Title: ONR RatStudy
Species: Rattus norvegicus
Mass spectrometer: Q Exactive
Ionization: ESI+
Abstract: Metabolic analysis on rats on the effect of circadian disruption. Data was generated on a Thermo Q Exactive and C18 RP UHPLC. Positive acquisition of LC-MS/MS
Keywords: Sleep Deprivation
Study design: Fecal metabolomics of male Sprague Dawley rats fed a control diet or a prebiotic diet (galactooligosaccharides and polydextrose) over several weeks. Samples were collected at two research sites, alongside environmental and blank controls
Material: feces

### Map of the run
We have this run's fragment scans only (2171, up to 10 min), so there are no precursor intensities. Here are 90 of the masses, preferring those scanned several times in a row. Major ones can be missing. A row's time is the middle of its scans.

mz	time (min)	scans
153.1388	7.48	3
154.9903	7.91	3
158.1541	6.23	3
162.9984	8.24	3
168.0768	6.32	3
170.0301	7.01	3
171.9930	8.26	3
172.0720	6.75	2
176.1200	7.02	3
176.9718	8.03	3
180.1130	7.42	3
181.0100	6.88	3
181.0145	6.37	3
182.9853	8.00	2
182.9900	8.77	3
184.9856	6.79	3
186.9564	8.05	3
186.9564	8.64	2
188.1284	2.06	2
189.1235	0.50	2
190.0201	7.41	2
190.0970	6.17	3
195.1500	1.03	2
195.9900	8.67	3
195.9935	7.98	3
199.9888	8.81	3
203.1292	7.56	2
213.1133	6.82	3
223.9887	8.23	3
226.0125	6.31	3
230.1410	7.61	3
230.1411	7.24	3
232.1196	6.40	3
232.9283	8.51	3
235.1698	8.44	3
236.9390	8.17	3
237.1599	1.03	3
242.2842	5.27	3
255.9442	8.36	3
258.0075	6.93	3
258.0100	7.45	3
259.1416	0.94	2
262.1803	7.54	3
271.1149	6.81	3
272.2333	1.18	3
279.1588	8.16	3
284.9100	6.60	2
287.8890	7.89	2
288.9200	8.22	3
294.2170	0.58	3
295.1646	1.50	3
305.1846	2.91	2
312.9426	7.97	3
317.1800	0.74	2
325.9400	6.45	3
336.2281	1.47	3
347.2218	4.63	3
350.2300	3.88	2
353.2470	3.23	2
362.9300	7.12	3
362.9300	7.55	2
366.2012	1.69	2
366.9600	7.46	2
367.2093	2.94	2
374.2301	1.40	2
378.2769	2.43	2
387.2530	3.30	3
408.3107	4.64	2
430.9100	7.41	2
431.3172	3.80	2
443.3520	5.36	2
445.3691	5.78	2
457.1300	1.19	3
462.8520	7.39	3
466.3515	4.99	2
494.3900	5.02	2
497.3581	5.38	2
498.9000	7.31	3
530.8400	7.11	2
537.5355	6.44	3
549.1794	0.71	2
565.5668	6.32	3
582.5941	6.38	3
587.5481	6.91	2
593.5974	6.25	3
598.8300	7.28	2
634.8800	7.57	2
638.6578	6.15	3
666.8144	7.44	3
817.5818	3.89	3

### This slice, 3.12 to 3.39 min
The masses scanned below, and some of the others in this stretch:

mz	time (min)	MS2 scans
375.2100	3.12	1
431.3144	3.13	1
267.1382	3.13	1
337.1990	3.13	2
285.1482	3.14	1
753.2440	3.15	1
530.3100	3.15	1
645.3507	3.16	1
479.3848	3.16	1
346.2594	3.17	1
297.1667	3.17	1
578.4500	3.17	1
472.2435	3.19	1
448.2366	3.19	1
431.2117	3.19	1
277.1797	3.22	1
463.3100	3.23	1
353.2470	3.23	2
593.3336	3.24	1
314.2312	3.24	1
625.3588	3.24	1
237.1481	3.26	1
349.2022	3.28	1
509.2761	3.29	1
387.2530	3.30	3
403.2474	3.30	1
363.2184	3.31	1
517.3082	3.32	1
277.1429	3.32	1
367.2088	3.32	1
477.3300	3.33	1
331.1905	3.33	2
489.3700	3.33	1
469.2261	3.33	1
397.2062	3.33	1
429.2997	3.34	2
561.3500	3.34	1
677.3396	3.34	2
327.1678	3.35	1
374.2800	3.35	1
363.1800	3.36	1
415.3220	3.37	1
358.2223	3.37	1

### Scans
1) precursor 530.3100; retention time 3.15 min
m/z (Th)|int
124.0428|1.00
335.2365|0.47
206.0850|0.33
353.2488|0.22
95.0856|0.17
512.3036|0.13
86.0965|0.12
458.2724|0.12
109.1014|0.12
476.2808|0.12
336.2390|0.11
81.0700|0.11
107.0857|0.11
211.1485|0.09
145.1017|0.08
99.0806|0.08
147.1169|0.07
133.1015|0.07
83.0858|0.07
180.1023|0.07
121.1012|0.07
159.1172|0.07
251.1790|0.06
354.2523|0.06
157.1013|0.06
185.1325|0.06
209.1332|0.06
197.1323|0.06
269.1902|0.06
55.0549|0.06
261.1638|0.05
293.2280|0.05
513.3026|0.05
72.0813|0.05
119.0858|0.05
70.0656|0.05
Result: Fragments with one fitting formula: 159.1172 C12H15+, 157.1013 C12H13+, 147.1169 C11H15+, 145.1017 C11H13+, 133.1015 C10H13+, 121.1012 C9H13+, 119.0858 C9H11+, 109.1014 C8H13+, 107.0857 C8H11+, 95.0856 C7H11+, 86.0965 C5H12N+, 83.0858 C6H11+, 81.0700 C6H9+, 72.0813 C4H10N+, 70.0656 C4H8N+, 55.0549 C4H7+. No confident formula. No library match.

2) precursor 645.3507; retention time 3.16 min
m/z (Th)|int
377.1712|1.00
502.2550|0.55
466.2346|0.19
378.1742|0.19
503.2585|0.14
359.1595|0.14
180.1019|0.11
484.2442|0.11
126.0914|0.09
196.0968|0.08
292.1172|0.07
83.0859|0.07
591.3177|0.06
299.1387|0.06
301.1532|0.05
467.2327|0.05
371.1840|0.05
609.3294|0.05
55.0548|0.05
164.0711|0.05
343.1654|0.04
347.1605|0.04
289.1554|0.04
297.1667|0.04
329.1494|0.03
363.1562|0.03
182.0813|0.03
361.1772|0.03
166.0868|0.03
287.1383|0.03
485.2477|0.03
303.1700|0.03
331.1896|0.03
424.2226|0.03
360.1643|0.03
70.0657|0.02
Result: C33H49N4O9+; most likely C33H48N4O9 as [M+H]+. No structure assigned. Estimated probability 0.76.
Peak assignments: m/z 55.0548 C4H7+ | m/z 83.0859 C6H11+ | m/z 126.0914 C7H12NO+ | m/z 164.0711 C9H10NO2+ | m/z 180.1019 C10H14NO2+ | m/z 196.0968 C10H14NO3+ | m/z 289.1554 C16H21N2O3+ | m/z 292.1172 C15H18NO5+ | m/z 299.1387 C17H19N2O3+ | m/z 301.1532 C17H21N2O3+ | m/z 343.1654 C19H23N2O4+ | m/z 347.1605 C18H23N2O5+ | m/z 359.1595 C19H23N2O5+ | m/z 377.1712 C19H25N2O6+ | m/z 466.2346 C26H32N3O5+ | m/z 467.2327 C30H31N2O3+ | m/z 484.2442 C26H34N3O6+ | m/z 502.2550 C26H36N3O7+ | m/z 591.3177 C33H43N4O6+ | m/z 609.3294 C33H45N4O7+

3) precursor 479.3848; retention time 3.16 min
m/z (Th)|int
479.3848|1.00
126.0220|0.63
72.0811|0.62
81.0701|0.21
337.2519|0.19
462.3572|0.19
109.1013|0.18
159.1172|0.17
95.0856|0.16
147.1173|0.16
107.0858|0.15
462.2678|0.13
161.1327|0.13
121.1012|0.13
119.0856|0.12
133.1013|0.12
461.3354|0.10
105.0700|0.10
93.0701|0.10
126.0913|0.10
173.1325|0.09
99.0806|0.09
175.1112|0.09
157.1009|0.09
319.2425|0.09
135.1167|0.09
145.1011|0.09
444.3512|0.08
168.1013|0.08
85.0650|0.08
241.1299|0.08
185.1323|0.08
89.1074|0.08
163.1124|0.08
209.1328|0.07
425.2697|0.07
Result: C28H51N2O4+; most likely C28H50N2O4 as [M+H]+. No structure assigned. Estimated probability 0.93. Likely class: Steroids and steroid derivatives.
Structure candidates for C28H50N2O4 [M+H]+, most likely first: 0.12 CC(CCC(=O)NCCCCN)C1CCC2C3C(O)C(O)C4CC(O)CCC4(C)C3CCC12C (in silico) | 0.03 Putrescine-CA, CC(CCC(=O)NCCCCN)C1CCC2C3C(O)CC4CC(O)CCC4(C)C3CC(O)C12C | 0.85 other
Peak assignments: m/z 72.0811 C4H10N+ | m/z 81.0701 C6H9+ | m/z 85.0650 C5H9O+ | m/z 89.1074 C4H13N2+ | m/z 93.0701 C7H9+ | m/z 95.0856 C7H11+ | m/z 99.0806 C6H11O+ | m/z 105.0700 C8H9+ | m/z 107.0858 C8H11+ | m/z 109.1013 C8H13+ | m/z 119.0856 C9H11+ | m/z 121.1012 C9H13+ | m/z 126.0913 C7H12NO+ | m/z 133.1013 C10H13+ | m/z 135.1167 C10H15+ | m/z 145.1011 C11H13+ | m/z 147.1173 C11H15+ | m/z 157.1009 C12H13+ | m/z 159.1172 C12H15+ | m/z 161.1327 C12H17+ | m/z 163.1124 C11H15O+ | m/z 168.1013 C9H14NO2+ | m/z 173.1325 C13H17+ | m/z 175.1112 C12H15O+ | m/z 185.1323 C14H17+ | m/z 209.1328 C16H17+ | m/z 241.1299 C12H19NO4+• | m/z 462.3572 C28H48NO4+ | m/z 479.3848 C28H51N2O4+ (precursor)

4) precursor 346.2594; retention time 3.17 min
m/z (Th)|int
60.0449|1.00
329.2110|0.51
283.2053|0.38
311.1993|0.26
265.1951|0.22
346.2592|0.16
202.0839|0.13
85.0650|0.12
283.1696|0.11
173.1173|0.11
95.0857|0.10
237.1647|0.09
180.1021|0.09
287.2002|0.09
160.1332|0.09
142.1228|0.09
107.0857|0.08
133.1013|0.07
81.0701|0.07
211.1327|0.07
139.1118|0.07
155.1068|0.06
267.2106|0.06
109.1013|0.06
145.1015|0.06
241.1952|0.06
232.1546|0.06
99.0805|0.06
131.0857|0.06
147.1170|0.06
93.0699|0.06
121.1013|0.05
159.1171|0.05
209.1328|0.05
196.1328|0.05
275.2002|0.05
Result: Tentative composition C18H36NO5+. A better scan would help confirm this.

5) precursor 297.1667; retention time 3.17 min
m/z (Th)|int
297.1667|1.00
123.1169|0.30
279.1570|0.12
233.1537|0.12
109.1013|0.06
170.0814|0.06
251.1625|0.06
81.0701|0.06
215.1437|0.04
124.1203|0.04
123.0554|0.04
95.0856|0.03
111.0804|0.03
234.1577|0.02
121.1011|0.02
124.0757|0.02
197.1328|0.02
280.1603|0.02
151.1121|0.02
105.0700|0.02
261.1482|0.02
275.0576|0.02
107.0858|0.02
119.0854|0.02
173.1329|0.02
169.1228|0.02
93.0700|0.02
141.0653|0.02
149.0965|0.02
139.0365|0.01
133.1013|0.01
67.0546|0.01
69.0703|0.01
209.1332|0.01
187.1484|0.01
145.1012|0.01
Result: Tentative composition C14H26NaO5+. A better scan would help confirm this. Estimated probability 0.76.
Peak assignments: m/z 67.0546 C5H7+ | m/z 69.0703 C5H9+ | m/z 81.0701 C6H9+ | m/z 93.0700 C7H9+ | m/z 95.0856 C7H11+ | m/z 105.0700 C8H9+ | m/z 107.0858 C8H11+ | m/z 109.1013 C8H13+ | m/z 111.0804 C7H11O+ | m/z 119.0854 C9H11+ | m/z 121.1011 C9H13+ | m/z 123.1169 C9H15+ | m/z 133.1013 C10H13+ | m/z 139.0365 C5H8NaO3+ | m/z 145.1012 C11H13+ | m/z 149.0965 C10H13O+ | m/z 151.1121 C10H15O+ | m/z 169.1228 C10H17O2+ | m/z 173.1329 C13H17+ | m/z 251.1625 C13H24NaO3+ | m/z 279.1570 C14H24NaO4+ | m/z 297.1667 C14H26NaO5+ (precursor)

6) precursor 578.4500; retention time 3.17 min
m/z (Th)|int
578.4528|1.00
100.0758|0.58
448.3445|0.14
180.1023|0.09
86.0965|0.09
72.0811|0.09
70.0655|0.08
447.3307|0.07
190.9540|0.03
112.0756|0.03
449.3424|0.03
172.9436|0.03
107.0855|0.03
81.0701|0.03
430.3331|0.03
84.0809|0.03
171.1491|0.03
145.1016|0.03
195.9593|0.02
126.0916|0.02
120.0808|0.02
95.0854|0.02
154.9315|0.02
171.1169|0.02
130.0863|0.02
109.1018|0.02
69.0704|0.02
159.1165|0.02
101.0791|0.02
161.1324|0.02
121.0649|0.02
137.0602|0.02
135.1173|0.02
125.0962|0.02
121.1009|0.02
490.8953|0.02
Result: Tentative composition C33H60N3O5+. A better scan would help confirm this. Estimated probability 0.73.
Structure candidates for C33H59N3O5 [M+H]+, most likely first: 0.25 CC(=O)NCCCCNCCCNC(=O)CCC(C)C1CCC2C3C(O)C(O)C4CC(O)CCC4(C)C3CCC12C | 0.03 N-acetyl-spermidine-CA, CC(=O)NCCCCNCCCNC(=O)CCC(C)C1CCC2C3C(O)CC4CC(O)CCC4(C)C3CC(O)C12C | 0.72 other
Peak assignments: m/z 70.0655 C4H8N+ | m/z 72.0811 C4H10N+ | m/z 81.0701 C6H9+ | m/z 84.0809 C5H10N+ | m/z 86.0965 C5H12N+ | m/z 100.0758 C5H10NO+ | m/z 107.0855 C8H11+ | m/z 112.0756 C6H10NO+ | m/z 126.0916 C7H12NO+ | m/z 145.1016 C11H13+ | m/z 171.1491 C9H19N2O+ | m/z 180.1023 C10H14NO2+ | m/z 430.3331 C27H44NO3+ | m/z 448.3445 C27H46NO4+ | m/z 449.3424 C31H45O2+ | m/z 578.4528 C33H60N3O5+ (precursor)

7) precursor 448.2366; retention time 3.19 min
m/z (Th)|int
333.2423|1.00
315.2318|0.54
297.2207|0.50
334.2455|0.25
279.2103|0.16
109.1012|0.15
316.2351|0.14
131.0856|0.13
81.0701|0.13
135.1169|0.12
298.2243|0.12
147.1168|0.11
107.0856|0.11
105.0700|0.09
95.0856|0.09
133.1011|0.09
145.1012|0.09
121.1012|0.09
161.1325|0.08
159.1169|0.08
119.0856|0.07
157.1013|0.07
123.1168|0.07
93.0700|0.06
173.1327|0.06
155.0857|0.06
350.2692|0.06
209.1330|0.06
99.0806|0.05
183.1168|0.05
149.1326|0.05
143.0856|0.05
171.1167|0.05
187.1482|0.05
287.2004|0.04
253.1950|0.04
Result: C21H38NO7S+; most likely C21H34O7S as [M+NH4]+. No structure assigned. Some main peaks are unassigned, so the spectrum may be mixed.

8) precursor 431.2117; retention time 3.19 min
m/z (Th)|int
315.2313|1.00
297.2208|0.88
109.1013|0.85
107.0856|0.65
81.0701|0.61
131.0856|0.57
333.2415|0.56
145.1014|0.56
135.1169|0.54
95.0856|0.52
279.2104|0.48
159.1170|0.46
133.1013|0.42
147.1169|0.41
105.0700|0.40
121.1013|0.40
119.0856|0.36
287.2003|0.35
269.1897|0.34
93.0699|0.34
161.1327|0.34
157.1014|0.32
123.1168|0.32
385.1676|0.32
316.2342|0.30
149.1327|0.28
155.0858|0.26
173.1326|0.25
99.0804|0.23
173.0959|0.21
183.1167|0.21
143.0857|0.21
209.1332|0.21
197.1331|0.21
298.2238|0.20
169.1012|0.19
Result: Appears at about the same time as scan 7, and the two masses fit one molecule, C21H34O7S, as [M+NH4]+ there and [M+H]+ here. That would make the ion C21H35O7S+.
Peak assignments: m/z 81.0701 C6H9+ | m/z 93.0699 C7H9+ | m/z 95.0856 C7H11+ | m/z 99.0804 C6H11O+ | m/z 105.0700 C8H9+ | m/z 107.0856 C8H11+ | m/z 109.1013 C8H13+ | m/z 119.0856 C9H11+ | m/z 121.1013 C9H13+ | m/z 123.1168 C9H15+ | m/z 131.0856 C10H11+ | m/z 133.1013 C10H13+ | m/z 135.1169 C10H15+ | m/z 143.0857 C11H11+ | m/z 145.1014 C11H13+ | m/z 147.1169 C11H15+ | m/z 149.1327 C11H17+ | m/z 155.0858 C12H11+ | m/z 157.1014 C12H13+ | m/z 159.1170 C12H15+ | m/z 161.1327 C12H17+ | m/z 169.1012 C13H13+ | m/z 173.0959 C12H13O+ | m/z 173.1326 C13H17+ | m/z 183.1167 C14H15+ | m/z 197.1331 C15H17+ | m/z 209.1332 C16H17+ | m/z 269.1897 C19H25O+ | m/z 287.2003 C19H27O2+ | m/z 333.2415 C21H33O3+ | m/z 385.1676 C19H29O6S+

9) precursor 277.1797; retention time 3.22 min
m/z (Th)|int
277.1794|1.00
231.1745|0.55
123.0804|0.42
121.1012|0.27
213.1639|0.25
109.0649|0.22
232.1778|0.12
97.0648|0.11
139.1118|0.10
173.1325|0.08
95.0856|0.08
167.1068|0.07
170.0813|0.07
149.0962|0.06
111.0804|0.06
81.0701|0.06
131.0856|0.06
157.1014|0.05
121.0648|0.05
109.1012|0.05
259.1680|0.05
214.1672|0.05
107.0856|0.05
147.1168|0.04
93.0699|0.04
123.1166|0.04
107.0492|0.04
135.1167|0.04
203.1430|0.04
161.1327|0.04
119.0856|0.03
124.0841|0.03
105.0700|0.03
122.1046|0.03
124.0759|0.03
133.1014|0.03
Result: [M+H]+ of C17H24O3; best candidate, uncertain: 13-Keto-8(14)-Podocarpen-18-oic acid, CC1(C(=O)O)CCCC2(C)C3CCC(=O)C=C3CCC12. Estimated probability 0.61.
Structure candidates for C17H24O3 [M+H]+, most likely first: 0.61 13-Keto-8(14)-Podocarpen-18-oic acid, CC1(C(=O)O)CCCC2(C)C3CCC(=O)C=C3CCC12 | 0.04 CC1(C(=O)O)CCC2C(CCC3=CC(=O)CCC32C)C1 | 0.03 CC(C)=C1CC(C)(C(=O)O)C23CCCC12CC(=O)CC3 | 0.32 other
Peak assignments: m/z 81.0701 C6H9+ | m/z 93.0699 C7H9+ | m/z 95.0856 C7H11+ | m/z 97.0648 C6H9O+ | m/z 105.0700 C8H9+ | m/z 107.0492 C7H7O+ | m/z 107.0856 C8H11+ | m/z 109.0649 C7H9O+ | m/z 109.1012 C8H13+ | m/z 111.0804 C7H11O+ | m/z 119.0856 C9H11+ | m/z 121.0648 C8H9O+ | m/z 121.1012 C9H13+ | m/z 123.0804 C8H11O+ | m/z 123.1166 C9H15+ | m/z 131.0856 C10H11+ | m/z 133.1014 C10H13+ | m/z 135.1167 C10H15+ | m/z 139.1118 C9H15O+ | m/z 147.1168 C11H15+ | m/z 149.0962 C10H13O+ | m/z 157.1014 C12H13+ | m/z 161.1327 C12H17+ | m/z 167.1068 C10H15O2+ | m/z 173.1325 C13H17+ | m/z 203.1430 C14H19O+ | m/z 213.1639 C16H21+ | m/z 231.1745 C16H23O+ | m/z 259.1680 C17H23O2+ | m/z 277.1794 C17H25O3+ (precursor)

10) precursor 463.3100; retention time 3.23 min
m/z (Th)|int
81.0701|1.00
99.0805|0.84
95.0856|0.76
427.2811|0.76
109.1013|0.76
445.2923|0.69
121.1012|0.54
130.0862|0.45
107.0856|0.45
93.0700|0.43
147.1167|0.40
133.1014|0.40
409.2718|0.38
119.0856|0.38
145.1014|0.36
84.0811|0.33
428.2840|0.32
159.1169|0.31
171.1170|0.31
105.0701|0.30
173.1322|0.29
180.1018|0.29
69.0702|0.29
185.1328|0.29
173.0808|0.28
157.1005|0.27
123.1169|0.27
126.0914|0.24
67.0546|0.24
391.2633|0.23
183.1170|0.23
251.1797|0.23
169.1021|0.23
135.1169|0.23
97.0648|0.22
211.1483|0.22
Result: Fragments with one fitting formula: 173.1322 C13H17+, 171.1170 C13H15+, 169.1021 C13H13+, 159.1169 C12H15+, 157.1005 C12H13+, 147.1167 C11H15+, 145.1014 C11H13+, 135.1169 C10H15+, 133.1014 C10H13+, 123.1169 C9H15+, 121.1012 C9H13+, 119.0856 C9H11+, 109.1013 C8H13+, 107.0856 C8H11+, 105.0701 C8H9+, 95.0856 C7H11+, 93.0700 C7H9+, 84.0811 C5H10N+, 81.0701 C6H9+, 69.0702 C5H9+, 67.0546 C5H7+. Possible markers: 84.0811 (lysine or pipecolate immonium). No confident formula. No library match.

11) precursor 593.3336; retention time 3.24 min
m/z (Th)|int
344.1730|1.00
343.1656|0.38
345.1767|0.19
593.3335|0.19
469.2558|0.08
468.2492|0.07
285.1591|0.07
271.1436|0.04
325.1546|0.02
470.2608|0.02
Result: C33H45N4O6+; most likely C33H44N4O6 as [M+H]+. No structure assigned. Estimated probability 0.74. Likely class: Tetrapyrroles and derivatives.
Structure candidates for C33H44N4O6 [M+H]+, most likely first: 0.16 CCC1=C(C)C(Cc2[nH]c(C=C3N=C(CC4NC(=O)C(C)C4CC)C(C)=C3CCC(=O)O)c(CCC(=O)O)c2C)NC1=O (in silico) | 0.84 other
Peak assignments: m/z 271.1436 C16H19N2O2+ | m/z 285.1591 C17H21N2O2+ | m/z 343.1656 C19H23N2O4+ | m/z 344.1730 C19H24N2O4+• | m/z 468.2492 C26H34N3O5+ | m/z 469.2558 C28H37O6+ | m/z 593.3335 C33H45N4O6+ (precursor)

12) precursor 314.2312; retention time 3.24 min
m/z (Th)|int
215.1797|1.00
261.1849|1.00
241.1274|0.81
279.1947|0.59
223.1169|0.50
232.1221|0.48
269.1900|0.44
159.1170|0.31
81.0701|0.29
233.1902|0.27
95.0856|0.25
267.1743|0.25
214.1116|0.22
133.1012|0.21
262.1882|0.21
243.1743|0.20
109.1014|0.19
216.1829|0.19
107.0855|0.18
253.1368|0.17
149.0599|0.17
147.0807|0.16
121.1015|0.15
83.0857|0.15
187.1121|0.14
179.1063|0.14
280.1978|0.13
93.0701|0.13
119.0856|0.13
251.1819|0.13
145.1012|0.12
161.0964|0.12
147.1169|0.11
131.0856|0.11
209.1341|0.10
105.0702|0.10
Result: C17H32NO4+; most likely C17H28O4 as [M+NH4]+. No structure assigned. Estimated probability 0.83.
Peak assignments: m/z 81.0701 C6H9+ | m/z 83.0857 C6H11+ | m/z 93.0701 C7H9+ | m/z 95.0856 C7H11+ | m/z 105.0702 C8H9+ | m/z 107.0855 C8H11+ | m/z 109.1014 C8H13+ | m/z 119.0856 C9H11+ | m/z 121.1015 C9H13+ | m/z 131.0856 C10H11+ | m/z 133.1012 C10H13+ | m/z 145.1012 C11H13+ | m/z 147.0807 C10H11O+ | m/z 147.1169 C11H15+ | m/z 149.0599 C9H9O2+ | m/z 159.1170 C12H15+ | m/z 161.0964 C11H13O+ | m/z 215.1797 C16H23+ | m/z 233.1902 C16H25O+ | m/z 243.1743 C17H23O+ | m/z 261.1849 C17H25O2+ | m/z 279.1947 C17H27O3+

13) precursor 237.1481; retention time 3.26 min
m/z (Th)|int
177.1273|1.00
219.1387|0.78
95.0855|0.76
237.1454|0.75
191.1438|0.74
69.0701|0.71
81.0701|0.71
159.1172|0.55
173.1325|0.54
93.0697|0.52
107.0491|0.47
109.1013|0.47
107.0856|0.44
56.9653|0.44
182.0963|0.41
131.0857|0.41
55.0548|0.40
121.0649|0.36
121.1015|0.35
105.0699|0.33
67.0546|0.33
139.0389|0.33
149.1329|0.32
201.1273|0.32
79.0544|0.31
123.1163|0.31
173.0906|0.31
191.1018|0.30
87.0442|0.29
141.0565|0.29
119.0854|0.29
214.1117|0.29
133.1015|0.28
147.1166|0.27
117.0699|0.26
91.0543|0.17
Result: Neutral losses: H2O to 219.1387, CH2O2 to 191.1438, C2H4O2 to 177.1273, CH2O2 + H2O to 173.1325. Fragments with one fitting formula: 173.1325 C13H17+, 159.1172 C12H15+, 149.1329 C11H17+, 147.1166 C11H15+, 133.1015 C10H13+, 131.0857 C10H11+, 123.1163 C9H15+, 121.1015 C9H13+, 119.0854 C9H11+, 117.0699 C9H9+, 109.1013 C8H13+, 107.0856 C8H11+, 105.0699 C8H9+, 95.0855 C7H11+, 93.0697 C7H9+, 91.0543 C7H7+, 87.0442 C4H7O2+, 81.0701 C6H9+, 79.0544 C6H7+, 69.0701 C5H9+, 67.0546 C5H7+, 55.0548 C4H7+. Possible markers: 91.0543 (benzyl or tropylium). No confident formula. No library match.

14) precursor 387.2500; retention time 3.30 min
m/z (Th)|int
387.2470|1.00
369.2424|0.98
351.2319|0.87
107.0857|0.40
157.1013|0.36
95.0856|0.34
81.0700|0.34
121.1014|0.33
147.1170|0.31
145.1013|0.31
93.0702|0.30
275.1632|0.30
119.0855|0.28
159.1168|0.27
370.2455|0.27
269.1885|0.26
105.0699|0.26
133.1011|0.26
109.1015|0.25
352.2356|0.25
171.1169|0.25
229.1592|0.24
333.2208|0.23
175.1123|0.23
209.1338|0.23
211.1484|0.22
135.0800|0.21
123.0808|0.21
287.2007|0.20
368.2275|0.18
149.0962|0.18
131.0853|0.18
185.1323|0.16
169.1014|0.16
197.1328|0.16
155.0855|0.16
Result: Fragments with one fitting formula: 171.1169 C13H15+, 169.1014 C13H13+, 159.1168 C12H15+, 157.1013 C12H13+, 155.0855 C12H11+, 147.1170 C11H15+, 145.1013 C11H13+, 133.1011 C10H13+, 131.0853 C10H11+, 123.0808 C8H11O+, 121.1014 C9H13+, 119.0855 C9H11+, 109.1015 C8H13+, 107.0857 C8H11+, 105.0699 C8H9+, 95.0856 C7H11+, 93.0702 C7H9+, 81.0700 C6H9+. Ranked ion formulas (unconfirmed): C22H36NaO4+, score 0.16. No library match. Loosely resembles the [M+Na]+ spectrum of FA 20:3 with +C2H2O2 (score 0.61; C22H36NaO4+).

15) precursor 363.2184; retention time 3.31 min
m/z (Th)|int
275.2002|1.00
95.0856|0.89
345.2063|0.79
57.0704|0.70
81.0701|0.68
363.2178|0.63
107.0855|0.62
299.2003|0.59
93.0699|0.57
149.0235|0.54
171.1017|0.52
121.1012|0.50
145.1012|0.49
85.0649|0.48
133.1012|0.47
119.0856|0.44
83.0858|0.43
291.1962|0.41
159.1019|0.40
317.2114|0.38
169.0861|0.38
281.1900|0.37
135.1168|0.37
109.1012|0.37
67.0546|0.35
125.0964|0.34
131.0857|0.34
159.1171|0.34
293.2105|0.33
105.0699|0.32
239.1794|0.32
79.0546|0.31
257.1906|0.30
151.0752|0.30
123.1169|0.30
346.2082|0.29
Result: Tentative composition C21H31O5+. Estimated probability 0.79.
Peak assignments: m/z 57.0704 C4H9+ | m/z 67.0546 C5H7+ | m/z 79.0546 C6H7+ | m/z 81.0701 C6H9+ | m/z 83.0858 C6H11+ | m/z 85.0649 C5H9O+ | m/z 93.0699 C7H9+ | m/z 95.0856 C7H11+ | m/z 105.0699 C8H9+ | m/z 107.0855 C8H11+ | m/z 109.1012 C8H13+ | m/z 119.0856 C9H11+ | m/z 121.1012 C9H13+ | m/z 123.1169 C9H15+ | m/z 125.0964 C8H13O+ | m/z 131.0857 C10H11+ | m/z 133.1012 C10H13+ | m/z 135.1168 C10H15+ | m/z 145.1012 C11H13+ | m/z 149.0235 C8H5O3+ | m/z 151.0752 C9H11O2+ | m/z 159.1019 C8H15O3+ | m/z 159.1171 C12H15+ | m/z 169.0861 C9H13O3+ | m/z 171.1017 C9H15O3+ | m/z 239.1794 C18H23+ | m/z 257.1906 C18H25O+ | m/z 275.2002 C18H27O2+ | m/z 281.1900 C20H25O+ | m/z 291.1962 C18H27O3+ | m/z 293.2105 C18H29O3+ | m/z 299.2003 C20H27O2+ | m/z 317.2114 C20H29O3+ | m/z 345.2063 C21H29O4+ | m/z 363.2178 C21H31O5+ (precursor)

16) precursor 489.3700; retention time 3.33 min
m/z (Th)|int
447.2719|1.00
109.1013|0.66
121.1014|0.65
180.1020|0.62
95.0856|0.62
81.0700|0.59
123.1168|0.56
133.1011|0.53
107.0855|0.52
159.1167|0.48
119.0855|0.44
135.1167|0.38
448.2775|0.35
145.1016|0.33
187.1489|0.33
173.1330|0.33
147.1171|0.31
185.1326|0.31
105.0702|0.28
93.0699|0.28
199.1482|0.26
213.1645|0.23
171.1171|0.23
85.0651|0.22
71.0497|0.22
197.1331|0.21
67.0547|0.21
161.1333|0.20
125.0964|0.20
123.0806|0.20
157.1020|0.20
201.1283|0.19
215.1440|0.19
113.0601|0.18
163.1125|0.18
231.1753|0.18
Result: Fragments with one fitting formula: 173.1330 C13H17+, 171.1171 C13H15+, 163.1125 C11H15O+, 161.1333 C12H17+, 159.1167 C12H15+, 157.1020 C12H13+, 147.1171 C11H15+, 145.1016 C11H13+, 135.1167 C10H15+, 133.1011 C10H13+, 123.1168 C9H15+, 121.1014 C9H13+, 119.0855 C9H11+, 113.0601 C6H9O2+, 109.1013 C8H13+, 107.0855 C8H11+, 105.0702 C8H9+, 95.0856 C7H11+, 93.0699 C7H9+, 85.0651 C5H9O+, 81.0700 C6H9+, 71.0497 C4H7O+, 67.0547 C5H7+. No confident formula. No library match.

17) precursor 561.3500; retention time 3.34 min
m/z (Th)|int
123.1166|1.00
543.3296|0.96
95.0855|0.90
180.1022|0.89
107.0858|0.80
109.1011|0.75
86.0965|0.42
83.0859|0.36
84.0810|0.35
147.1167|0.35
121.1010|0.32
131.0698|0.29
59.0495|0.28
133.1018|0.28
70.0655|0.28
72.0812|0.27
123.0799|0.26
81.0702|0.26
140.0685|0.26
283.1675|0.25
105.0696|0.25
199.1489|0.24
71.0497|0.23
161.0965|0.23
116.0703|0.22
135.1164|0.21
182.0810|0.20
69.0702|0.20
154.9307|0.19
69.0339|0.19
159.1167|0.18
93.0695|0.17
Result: Fragments with one fitting formula: 159.1167 C12H15+, 147.1167 C11H15+, 135.1164 C10H15+, 133.1018 C10H13+, 123.1166 C9H15+, 121.1010 C9H13+, 116.0703 C5H10NO2+, 109.1011 C8H13+, 107.0858 C8H11+, 105.0696 C8H9+, 95.0855 C7H11+, 93.0695 C7H9+, 86.0965 C5H12N+, 84.0810 C5H10N+, 83.0859 C6H11+, 81.0702 C6H9+, 72.0812 C4H10N+, 71.0497 C4H7O+, 70.0655 C4H8N+, 69.0702 C5H9+, 69.0339 C4H5O+, 59.0495 C3H7O+. Possible markers: 86.0965 (leucine or isoleucine immonium), 84.0810 (lysine or pipecolate immonium), 70.0655 (proline immonium). No confident formula. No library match.

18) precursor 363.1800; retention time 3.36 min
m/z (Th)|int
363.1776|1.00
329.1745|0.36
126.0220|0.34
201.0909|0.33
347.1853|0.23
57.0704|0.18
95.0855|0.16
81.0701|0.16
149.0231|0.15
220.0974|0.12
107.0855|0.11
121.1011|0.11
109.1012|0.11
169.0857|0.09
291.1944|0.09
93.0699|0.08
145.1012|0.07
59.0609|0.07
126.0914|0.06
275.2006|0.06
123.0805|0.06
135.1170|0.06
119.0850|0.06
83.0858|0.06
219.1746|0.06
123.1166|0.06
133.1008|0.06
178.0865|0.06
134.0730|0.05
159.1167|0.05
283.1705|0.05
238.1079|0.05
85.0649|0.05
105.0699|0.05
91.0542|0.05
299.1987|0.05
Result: Fragments with one fitting formula: 159.1167 C12H15+, 145.1012 C11H13+, 135.1170 C10H15+, 133.1008 C10H13+, 123.1166 C9H15+, 121.1011 C9H13+, 119.0850 C9H11+, 109.1012 C8H13+, 107.0855 C8H11+, 105.0699 C8H9+, 95.0855 C7H11+, 93.0699 C7H9+, 91.0542 C7H7+, 83.0858 C6H11+, 81.0701 C6H9+, 59.0609 C2H7N2+, 57.0704 C4H9+. No confident formula. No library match.

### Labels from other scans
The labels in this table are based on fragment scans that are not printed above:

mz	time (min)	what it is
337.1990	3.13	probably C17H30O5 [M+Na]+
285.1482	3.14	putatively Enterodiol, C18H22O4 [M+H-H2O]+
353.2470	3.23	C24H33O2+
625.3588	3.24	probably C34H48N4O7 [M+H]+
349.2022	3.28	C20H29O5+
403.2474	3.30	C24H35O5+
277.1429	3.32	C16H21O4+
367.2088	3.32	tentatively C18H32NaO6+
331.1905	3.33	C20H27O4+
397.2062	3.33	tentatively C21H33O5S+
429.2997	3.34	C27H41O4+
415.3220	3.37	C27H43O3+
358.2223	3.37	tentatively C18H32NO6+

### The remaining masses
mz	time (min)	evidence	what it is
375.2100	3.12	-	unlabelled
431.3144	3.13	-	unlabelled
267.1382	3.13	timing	probably [M+H-2H2O]+ of the molecule that gives 285.1482 (putatively Enterodiol)
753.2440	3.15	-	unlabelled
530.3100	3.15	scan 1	unlabelled
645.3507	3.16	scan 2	probably C33H48N4O9 [M+H]+
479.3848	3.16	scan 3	probably C28H50N2O4 [M+H]+
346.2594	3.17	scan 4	tentatively C18H36NO5+
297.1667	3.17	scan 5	tentatively C14H26NaO5+
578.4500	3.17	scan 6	tentatively C33H60N3O5+
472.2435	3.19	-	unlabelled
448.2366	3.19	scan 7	probably C21H34O7S [M+NH4]+ (the spectrum may be mixed)
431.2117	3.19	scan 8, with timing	probably [M+H]+ of the molecule that gives 448.2366 (C21H34O7S)
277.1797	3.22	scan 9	tentatively 13-Keto-8(14)-Podocarpen-18-oic acid, C17H24O3 [M+H]+
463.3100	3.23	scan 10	unlabelled
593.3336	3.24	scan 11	probably C33H44N4O6 [M+H]+
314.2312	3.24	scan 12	probably C17H28O4 [M+NH4]+
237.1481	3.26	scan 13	unlabelled
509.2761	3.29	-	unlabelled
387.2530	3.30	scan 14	unlabelled
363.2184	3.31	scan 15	tentatively C21H31O5+
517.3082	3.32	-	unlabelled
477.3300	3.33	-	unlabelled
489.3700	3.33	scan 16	unlabelled
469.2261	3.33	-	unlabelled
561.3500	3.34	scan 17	unlabelled
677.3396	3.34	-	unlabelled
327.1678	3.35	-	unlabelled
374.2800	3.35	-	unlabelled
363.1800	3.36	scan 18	unlabelled

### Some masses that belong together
- At 3.14 min, 2 masses probably come from one molecule, putatively Enterodiol (C18H22O4): 285.1482 [M+H-H2O]+ and 267.1382 [M+H-2H2O]+.
- At 3.19 min, 2 masses probably come from one molecule, C21H34O7S: 448.2366 [M+NH4]+ and 431.2117 [M+H]+.